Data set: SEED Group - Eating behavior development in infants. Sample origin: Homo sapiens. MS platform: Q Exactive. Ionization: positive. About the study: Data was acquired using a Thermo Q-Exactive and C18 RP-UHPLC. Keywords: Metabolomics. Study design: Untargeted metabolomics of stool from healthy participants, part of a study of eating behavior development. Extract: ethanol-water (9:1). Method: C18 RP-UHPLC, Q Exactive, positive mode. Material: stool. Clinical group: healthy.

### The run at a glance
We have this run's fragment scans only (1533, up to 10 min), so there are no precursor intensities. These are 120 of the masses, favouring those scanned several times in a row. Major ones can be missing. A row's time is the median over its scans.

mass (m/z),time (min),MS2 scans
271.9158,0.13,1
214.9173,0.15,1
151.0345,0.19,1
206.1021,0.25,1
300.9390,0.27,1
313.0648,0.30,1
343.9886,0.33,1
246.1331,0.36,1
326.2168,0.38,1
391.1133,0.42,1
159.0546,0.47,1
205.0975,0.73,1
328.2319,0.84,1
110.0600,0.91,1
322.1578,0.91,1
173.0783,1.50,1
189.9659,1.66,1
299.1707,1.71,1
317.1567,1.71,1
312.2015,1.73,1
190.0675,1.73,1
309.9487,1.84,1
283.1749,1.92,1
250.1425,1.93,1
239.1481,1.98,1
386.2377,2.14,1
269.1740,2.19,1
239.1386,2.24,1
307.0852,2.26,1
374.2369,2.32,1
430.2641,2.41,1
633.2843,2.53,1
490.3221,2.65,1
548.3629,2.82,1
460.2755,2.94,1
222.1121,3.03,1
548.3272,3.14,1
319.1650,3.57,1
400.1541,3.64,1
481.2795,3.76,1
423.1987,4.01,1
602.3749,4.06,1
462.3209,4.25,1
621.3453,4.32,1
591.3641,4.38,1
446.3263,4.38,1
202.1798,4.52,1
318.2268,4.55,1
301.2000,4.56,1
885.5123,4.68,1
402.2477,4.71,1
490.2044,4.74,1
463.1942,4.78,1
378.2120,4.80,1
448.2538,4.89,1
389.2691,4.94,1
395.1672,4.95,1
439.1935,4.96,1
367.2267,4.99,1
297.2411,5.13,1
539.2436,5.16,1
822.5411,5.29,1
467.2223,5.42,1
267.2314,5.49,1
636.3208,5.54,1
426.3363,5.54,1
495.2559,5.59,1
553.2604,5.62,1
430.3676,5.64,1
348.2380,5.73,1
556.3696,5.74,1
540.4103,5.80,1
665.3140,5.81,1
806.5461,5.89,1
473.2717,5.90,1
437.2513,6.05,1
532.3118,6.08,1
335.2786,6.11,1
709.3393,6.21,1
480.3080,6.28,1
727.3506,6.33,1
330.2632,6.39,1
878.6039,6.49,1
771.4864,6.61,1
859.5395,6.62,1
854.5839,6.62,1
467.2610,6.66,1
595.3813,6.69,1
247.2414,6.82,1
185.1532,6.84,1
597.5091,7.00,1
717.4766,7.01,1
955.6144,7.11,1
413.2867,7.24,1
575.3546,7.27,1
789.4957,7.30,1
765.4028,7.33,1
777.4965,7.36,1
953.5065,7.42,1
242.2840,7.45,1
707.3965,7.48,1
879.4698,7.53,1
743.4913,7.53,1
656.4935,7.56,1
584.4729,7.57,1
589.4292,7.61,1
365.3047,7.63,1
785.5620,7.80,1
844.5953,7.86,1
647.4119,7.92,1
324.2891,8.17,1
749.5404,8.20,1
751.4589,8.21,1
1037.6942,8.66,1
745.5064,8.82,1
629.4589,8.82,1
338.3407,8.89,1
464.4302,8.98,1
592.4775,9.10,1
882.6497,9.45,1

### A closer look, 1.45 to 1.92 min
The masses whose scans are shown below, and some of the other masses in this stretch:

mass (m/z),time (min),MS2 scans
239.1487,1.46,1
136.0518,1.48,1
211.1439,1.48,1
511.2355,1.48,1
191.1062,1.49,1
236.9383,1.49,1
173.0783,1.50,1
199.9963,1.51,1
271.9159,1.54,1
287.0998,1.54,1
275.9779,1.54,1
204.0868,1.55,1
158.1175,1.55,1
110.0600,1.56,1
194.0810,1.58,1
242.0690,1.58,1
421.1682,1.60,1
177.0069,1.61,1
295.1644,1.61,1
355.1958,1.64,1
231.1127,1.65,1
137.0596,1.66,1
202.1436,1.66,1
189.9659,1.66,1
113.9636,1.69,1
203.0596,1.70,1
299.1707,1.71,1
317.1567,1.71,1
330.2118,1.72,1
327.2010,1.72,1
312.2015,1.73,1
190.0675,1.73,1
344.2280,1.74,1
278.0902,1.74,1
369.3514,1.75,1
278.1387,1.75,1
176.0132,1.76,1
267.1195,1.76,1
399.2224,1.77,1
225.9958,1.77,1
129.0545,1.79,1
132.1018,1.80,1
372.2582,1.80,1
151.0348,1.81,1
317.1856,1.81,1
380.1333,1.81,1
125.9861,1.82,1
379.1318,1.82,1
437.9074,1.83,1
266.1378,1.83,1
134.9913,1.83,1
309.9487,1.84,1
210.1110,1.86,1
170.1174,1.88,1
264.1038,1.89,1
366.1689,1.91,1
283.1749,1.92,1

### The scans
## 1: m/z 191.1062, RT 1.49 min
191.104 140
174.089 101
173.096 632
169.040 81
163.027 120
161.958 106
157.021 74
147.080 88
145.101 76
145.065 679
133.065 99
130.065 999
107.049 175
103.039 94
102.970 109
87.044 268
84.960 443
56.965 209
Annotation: Ion formula C12H15O2+; adduct and structure open. Some main peaks are unassigned, so the spectrum may be mixed.

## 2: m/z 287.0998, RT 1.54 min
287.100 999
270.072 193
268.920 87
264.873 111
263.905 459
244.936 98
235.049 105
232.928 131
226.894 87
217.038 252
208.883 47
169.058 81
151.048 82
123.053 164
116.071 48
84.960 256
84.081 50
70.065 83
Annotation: Ion formula probably C13H16N2NaO4+.

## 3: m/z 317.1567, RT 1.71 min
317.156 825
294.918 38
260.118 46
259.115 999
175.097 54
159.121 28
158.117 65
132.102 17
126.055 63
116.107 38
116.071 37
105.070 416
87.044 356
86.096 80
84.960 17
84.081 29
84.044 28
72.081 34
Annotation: Ion formula probably C13H26NaO7+. This ion alone may not settle the call. Estimated probability 0.55.
Peaks:
  m/z 317.156 C13H26NaO7+ precursor
  m/z 259.115 C10H20NaO6+ (loss of C3H6O)
  m/z 175.097 C8H15O4+
  m/z 105.070 C8H9+
  m/z 87.044 C4H7O2+

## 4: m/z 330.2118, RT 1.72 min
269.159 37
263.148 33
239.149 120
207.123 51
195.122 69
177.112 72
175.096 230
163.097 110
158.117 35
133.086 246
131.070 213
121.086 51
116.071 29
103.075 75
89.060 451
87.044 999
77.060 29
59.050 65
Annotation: Ion C13H32NO8+, likely [M+NH4]+ of C13H28O8; structure open. Estimated probability 0.80. Likely class: Organooxygen compounds.
Candidates for C13H28O8 [M+NH4]+, with the chance of each:
  0.06 OCCOCCOCCOCCOCCOCC(O)CO
  0.05 COC(O)COCCOCCOCCOCCOCCO
  0.89 not listed
Peaks:
  m/z 239.149 C10H23O6+ (loss of C3H9NO2)
  m/z 195.122 C8H19O5+
  m/z 177.112 C8H17O4+
  m/z 175.096 C8H15O4+
  m/z 163.097 C7H15O4+
  m/z 131.070 C6H11O3+
  m/z 121.086 C5H13O3+
  m/z 103.075 C5H11O2+
  m/z 89.060 C4H9O2+
  m/z 87.044 C4H7O2+
  m/z 59.050 C3H7O+

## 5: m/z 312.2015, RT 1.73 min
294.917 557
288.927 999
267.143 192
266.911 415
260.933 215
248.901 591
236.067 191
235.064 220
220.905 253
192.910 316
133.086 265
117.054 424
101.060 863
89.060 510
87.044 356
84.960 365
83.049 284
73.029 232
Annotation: Ion formula probably C13H30NO7+. Some main peaks are unassigned, so the spectrum may be mixed.

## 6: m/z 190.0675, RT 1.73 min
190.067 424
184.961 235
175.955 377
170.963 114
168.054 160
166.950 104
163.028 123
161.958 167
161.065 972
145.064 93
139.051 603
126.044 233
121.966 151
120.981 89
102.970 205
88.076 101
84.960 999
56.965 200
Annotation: Low-mass fragments fit 88.076 C4H10NO+.

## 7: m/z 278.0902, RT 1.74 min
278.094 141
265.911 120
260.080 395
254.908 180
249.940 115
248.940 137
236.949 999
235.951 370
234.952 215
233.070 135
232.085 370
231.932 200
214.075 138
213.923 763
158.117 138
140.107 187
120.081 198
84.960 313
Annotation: Losses from the precursor: H2O to 260.080, CH3NO to 233.070, CH2O2 to 232.085, CH2O2 + H2O to 214.075. Low-mass fragments fit 120.081 C8H10N+. Often a marker: 120.081 (phenylalanine immonium); isomers are possible.

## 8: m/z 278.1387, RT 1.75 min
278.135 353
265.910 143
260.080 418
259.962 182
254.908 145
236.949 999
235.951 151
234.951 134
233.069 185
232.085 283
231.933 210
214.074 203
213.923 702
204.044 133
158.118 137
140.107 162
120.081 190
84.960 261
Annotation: Ion formula probably C15H20NO4+. This scan alone may not settle the call. Some main peaks are unassigned, so the spectrum may be mixed.

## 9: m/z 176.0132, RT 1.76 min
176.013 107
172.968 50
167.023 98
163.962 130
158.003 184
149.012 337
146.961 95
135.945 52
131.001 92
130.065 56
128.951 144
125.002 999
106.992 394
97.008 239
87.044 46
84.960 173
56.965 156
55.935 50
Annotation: Probably not a sample metabolite as such: calcium adduct ion, CaC6H6N3O+. Estimated probability 0.83.

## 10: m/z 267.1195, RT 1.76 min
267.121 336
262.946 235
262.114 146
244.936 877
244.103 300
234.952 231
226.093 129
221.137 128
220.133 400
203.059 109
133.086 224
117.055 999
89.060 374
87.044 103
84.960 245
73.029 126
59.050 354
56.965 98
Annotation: Ion formula probably C12H20NaO5+. This spectrum alone may not be enough to confirm it.

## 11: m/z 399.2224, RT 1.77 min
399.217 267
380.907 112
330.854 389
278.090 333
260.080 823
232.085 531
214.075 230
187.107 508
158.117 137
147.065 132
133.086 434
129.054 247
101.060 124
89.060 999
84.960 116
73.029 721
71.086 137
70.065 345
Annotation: Low-mass fragments fit 101.060 C5H9O2+, 89.060 C4H9O2+, 73.029 C3H5O2+, 71.086 C5H11+, 70.065 C4H8N+. Often a marker: 89.060 (polyethylene glycol unit), 70.065 (proline immonium); isomers are possible.

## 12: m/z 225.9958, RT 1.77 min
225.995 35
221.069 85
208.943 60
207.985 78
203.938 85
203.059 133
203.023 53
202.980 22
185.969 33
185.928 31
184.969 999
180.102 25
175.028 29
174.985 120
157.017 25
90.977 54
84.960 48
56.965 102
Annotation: Reads as inorganic or metal-containing ion. Estimated probability 0.80.

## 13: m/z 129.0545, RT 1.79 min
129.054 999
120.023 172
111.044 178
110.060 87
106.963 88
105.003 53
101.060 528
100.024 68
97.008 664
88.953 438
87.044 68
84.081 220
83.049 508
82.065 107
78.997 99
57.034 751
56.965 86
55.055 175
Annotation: Losses from the precursor: H2O to 111.044, CO to 101.060, CH2O2 to 83.049, C2H2O3 to 55.055. Low-mass fragments fit 87.044 C4H7O2+, 57.034 C3H5O+, 55.055 C4H7+.

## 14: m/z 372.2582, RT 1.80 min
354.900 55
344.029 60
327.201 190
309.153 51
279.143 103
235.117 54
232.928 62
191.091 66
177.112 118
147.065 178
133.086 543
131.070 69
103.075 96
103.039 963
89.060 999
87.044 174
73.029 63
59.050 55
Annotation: Ion C16H38NO8+, likely [M+NH4]+ of C16H34O8; structure open. Estimated probability 0.82.
Candidates for C16H34O8 [M+NH4]+, with the chance of each:
  0.13 CCOCCOCCOCCOCCOCCOCCOCCO
  0.87 not listed
Peaks:
  m/z 327.201 C14H31O8+ (loss of C2H7N)
  m/z 191.091 C8H15O5+
  m/z 177.112 C8H17O4+
  m/z 147.065 C6H11O4+
  m/z 131.070 C6H11O3+
  m/z 103.075 C5H11O2+
  m/z 103.039 C4H7O3+
  m/z 89.060 C4H9O2+
  m/z 87.044 C4H7O2+
  m/z 73.029 C3H5O2+
  m/z 59.050 C3H7O+

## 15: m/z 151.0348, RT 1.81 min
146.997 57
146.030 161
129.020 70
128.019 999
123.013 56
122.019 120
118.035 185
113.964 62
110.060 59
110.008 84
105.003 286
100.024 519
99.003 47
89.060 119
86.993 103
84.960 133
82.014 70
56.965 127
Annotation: Probably not a sample metabolite as such: magnesium adduct ion, MgC5H7N2O2+. This scan alone may not settle the call. Estimated probability 0.77.

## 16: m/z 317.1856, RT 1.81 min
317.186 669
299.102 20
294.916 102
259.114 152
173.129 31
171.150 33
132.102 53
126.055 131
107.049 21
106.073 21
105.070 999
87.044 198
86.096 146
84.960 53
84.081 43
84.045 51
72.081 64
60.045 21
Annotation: Ion formula probably C18H25N2O3+. Estimated probability 0.81.
Peaks:
  m/z 317.186 C18H25N2O3+ precursor
  m/z 132.102 C6H14NO2+
  m/z 126.055 C6H8NO2+
  m/z 105.070 C8H9+
  m/z 87.044 C4H7O2+
  m/z 86.096 C5H12N+
  m/z 84.081 C5H10N+
  m/z 84.045 C4H6NO+
  m/z 72.081 C4H10N+

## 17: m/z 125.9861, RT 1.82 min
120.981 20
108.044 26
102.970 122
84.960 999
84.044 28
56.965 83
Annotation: Probably not a sample metabolite as such: calcium adduct ion, CaC3H4NO2+. Estimated probability 0.65.

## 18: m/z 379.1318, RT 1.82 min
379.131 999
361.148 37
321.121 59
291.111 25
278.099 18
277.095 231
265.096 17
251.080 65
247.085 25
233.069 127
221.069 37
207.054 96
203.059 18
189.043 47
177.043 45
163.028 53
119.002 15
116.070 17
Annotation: Reads as metal adduct ion. Estimated probability 0.52.

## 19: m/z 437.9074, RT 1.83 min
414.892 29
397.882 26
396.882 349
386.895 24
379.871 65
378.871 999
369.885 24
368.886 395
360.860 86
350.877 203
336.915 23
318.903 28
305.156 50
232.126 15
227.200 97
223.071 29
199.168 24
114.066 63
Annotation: Reads as inorganic or metal-containing ion. Estimated probability 0.80.

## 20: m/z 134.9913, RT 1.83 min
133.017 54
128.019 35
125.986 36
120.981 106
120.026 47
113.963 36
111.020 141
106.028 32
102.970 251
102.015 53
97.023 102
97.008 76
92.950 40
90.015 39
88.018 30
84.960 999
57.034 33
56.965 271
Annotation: Reads as inorganic or metal-containing ion. This scan alone may not settle the call. Estimated probability 0.78.

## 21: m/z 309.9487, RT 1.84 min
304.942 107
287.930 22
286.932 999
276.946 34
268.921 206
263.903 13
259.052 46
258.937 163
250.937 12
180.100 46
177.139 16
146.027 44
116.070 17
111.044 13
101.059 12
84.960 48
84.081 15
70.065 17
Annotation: Reads as inorganic or metal-containing ion. Estimated probability 0.80.

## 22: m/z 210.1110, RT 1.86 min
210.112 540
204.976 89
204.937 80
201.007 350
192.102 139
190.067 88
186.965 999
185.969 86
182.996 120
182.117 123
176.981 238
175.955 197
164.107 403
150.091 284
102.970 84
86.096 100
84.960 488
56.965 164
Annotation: Ion formula C11H16NO3+; adduct and structure open. This scan alone may not settle the call. Some main peaks are unassigned, so the spectrum may be mixed.

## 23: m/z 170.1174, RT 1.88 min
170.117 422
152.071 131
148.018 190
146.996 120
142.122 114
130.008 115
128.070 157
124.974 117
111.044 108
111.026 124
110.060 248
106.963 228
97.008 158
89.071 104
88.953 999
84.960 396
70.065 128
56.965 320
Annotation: Ion C9H16NO2+, likely [M+H]+ of C9H15NO2; structure open. Some main peaks are unassigned, so the spectrum may be mixed.

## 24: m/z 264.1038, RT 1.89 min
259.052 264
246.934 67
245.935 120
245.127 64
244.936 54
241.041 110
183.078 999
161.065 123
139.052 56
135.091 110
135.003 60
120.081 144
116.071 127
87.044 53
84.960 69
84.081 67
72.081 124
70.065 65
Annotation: Low-mass fragments fit 120.081 C8H10N+, 87.044 C4H7O2+, 84.081 C5H10N+, 72.081 C4H10N+, 70.065 C4H8N+.

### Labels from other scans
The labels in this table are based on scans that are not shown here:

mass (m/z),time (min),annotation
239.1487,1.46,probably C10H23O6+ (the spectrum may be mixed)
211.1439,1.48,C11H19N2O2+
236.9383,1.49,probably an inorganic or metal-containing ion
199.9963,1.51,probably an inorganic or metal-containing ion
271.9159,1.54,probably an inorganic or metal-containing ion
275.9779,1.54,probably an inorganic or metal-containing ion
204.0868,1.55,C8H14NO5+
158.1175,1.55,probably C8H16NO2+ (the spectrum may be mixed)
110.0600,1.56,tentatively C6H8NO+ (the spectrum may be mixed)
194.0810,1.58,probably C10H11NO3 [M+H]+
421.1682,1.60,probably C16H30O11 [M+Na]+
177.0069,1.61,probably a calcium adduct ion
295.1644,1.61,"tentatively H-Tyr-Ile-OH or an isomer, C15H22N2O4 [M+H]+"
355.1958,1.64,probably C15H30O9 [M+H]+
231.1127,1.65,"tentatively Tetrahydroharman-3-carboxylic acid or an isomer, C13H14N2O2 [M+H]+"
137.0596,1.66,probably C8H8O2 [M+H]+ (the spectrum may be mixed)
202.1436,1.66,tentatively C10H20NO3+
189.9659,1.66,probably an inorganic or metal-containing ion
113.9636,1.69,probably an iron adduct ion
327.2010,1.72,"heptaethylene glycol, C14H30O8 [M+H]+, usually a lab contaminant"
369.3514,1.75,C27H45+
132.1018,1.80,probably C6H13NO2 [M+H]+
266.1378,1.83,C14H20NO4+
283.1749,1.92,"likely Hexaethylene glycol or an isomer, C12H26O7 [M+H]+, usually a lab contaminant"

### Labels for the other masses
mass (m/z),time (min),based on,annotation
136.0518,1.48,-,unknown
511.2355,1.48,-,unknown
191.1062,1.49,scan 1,probably C12H15O2+ (the spectrum may be mixed)
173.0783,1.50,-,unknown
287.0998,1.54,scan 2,tentatively C13H16N2NaO4+
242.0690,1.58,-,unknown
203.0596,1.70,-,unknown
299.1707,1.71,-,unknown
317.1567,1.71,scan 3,tentatively C13H26NaO7+
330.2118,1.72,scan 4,probably C13H28O8 [M+NH4]+
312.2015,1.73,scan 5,tentatively C13H30NO7+ (the spectrum may be mixed)
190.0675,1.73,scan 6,unknown
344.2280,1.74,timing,"probably [M+NH4]+ of the molecule that gives 327.2010 (heptaethylene glycol), usually a lab contaminant"
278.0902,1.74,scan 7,unknown
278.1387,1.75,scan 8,tentatively C15H20NO4+ (the spectrum may be mixed)
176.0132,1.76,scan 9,probably a calcium adduct ion
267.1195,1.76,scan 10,tentatively C12H20NaO5+
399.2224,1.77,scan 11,unknown
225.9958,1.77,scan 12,probably an inorganic or metal-containing ion
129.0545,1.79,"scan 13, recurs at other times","unknown (perhaps background, or a peak's tail)"
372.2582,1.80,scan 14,probably C16H34O8 [M+NH4]+
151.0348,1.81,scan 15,probably a magnesium adduct ion
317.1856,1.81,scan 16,tentatively C18H25N2O3+
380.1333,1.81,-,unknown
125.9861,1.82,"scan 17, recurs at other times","probably a calcium adduct ion (perhaps background, or a peak's tail)"
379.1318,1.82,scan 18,probably a metal adduct ion
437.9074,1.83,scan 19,probably an inorganic or metal-containing ion
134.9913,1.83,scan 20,probably an inorganic or metal-containing ion
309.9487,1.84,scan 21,probably an inorganic or metal-containing ion
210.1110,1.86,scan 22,probably C11H16NO3+ (the spectrum may be mixed)
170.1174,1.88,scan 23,probably C9H15NO2 [M+H]+ (the spectrum may be mixed)
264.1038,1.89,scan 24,unknown
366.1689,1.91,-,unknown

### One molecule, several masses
- At 1.72 min, 2 masses probably come from one molecule, heptaethylene glycol (C14H30O8), usually a lab contaminant: 327.2010 [M+H]+ and 344.2280 [M+NH4]+.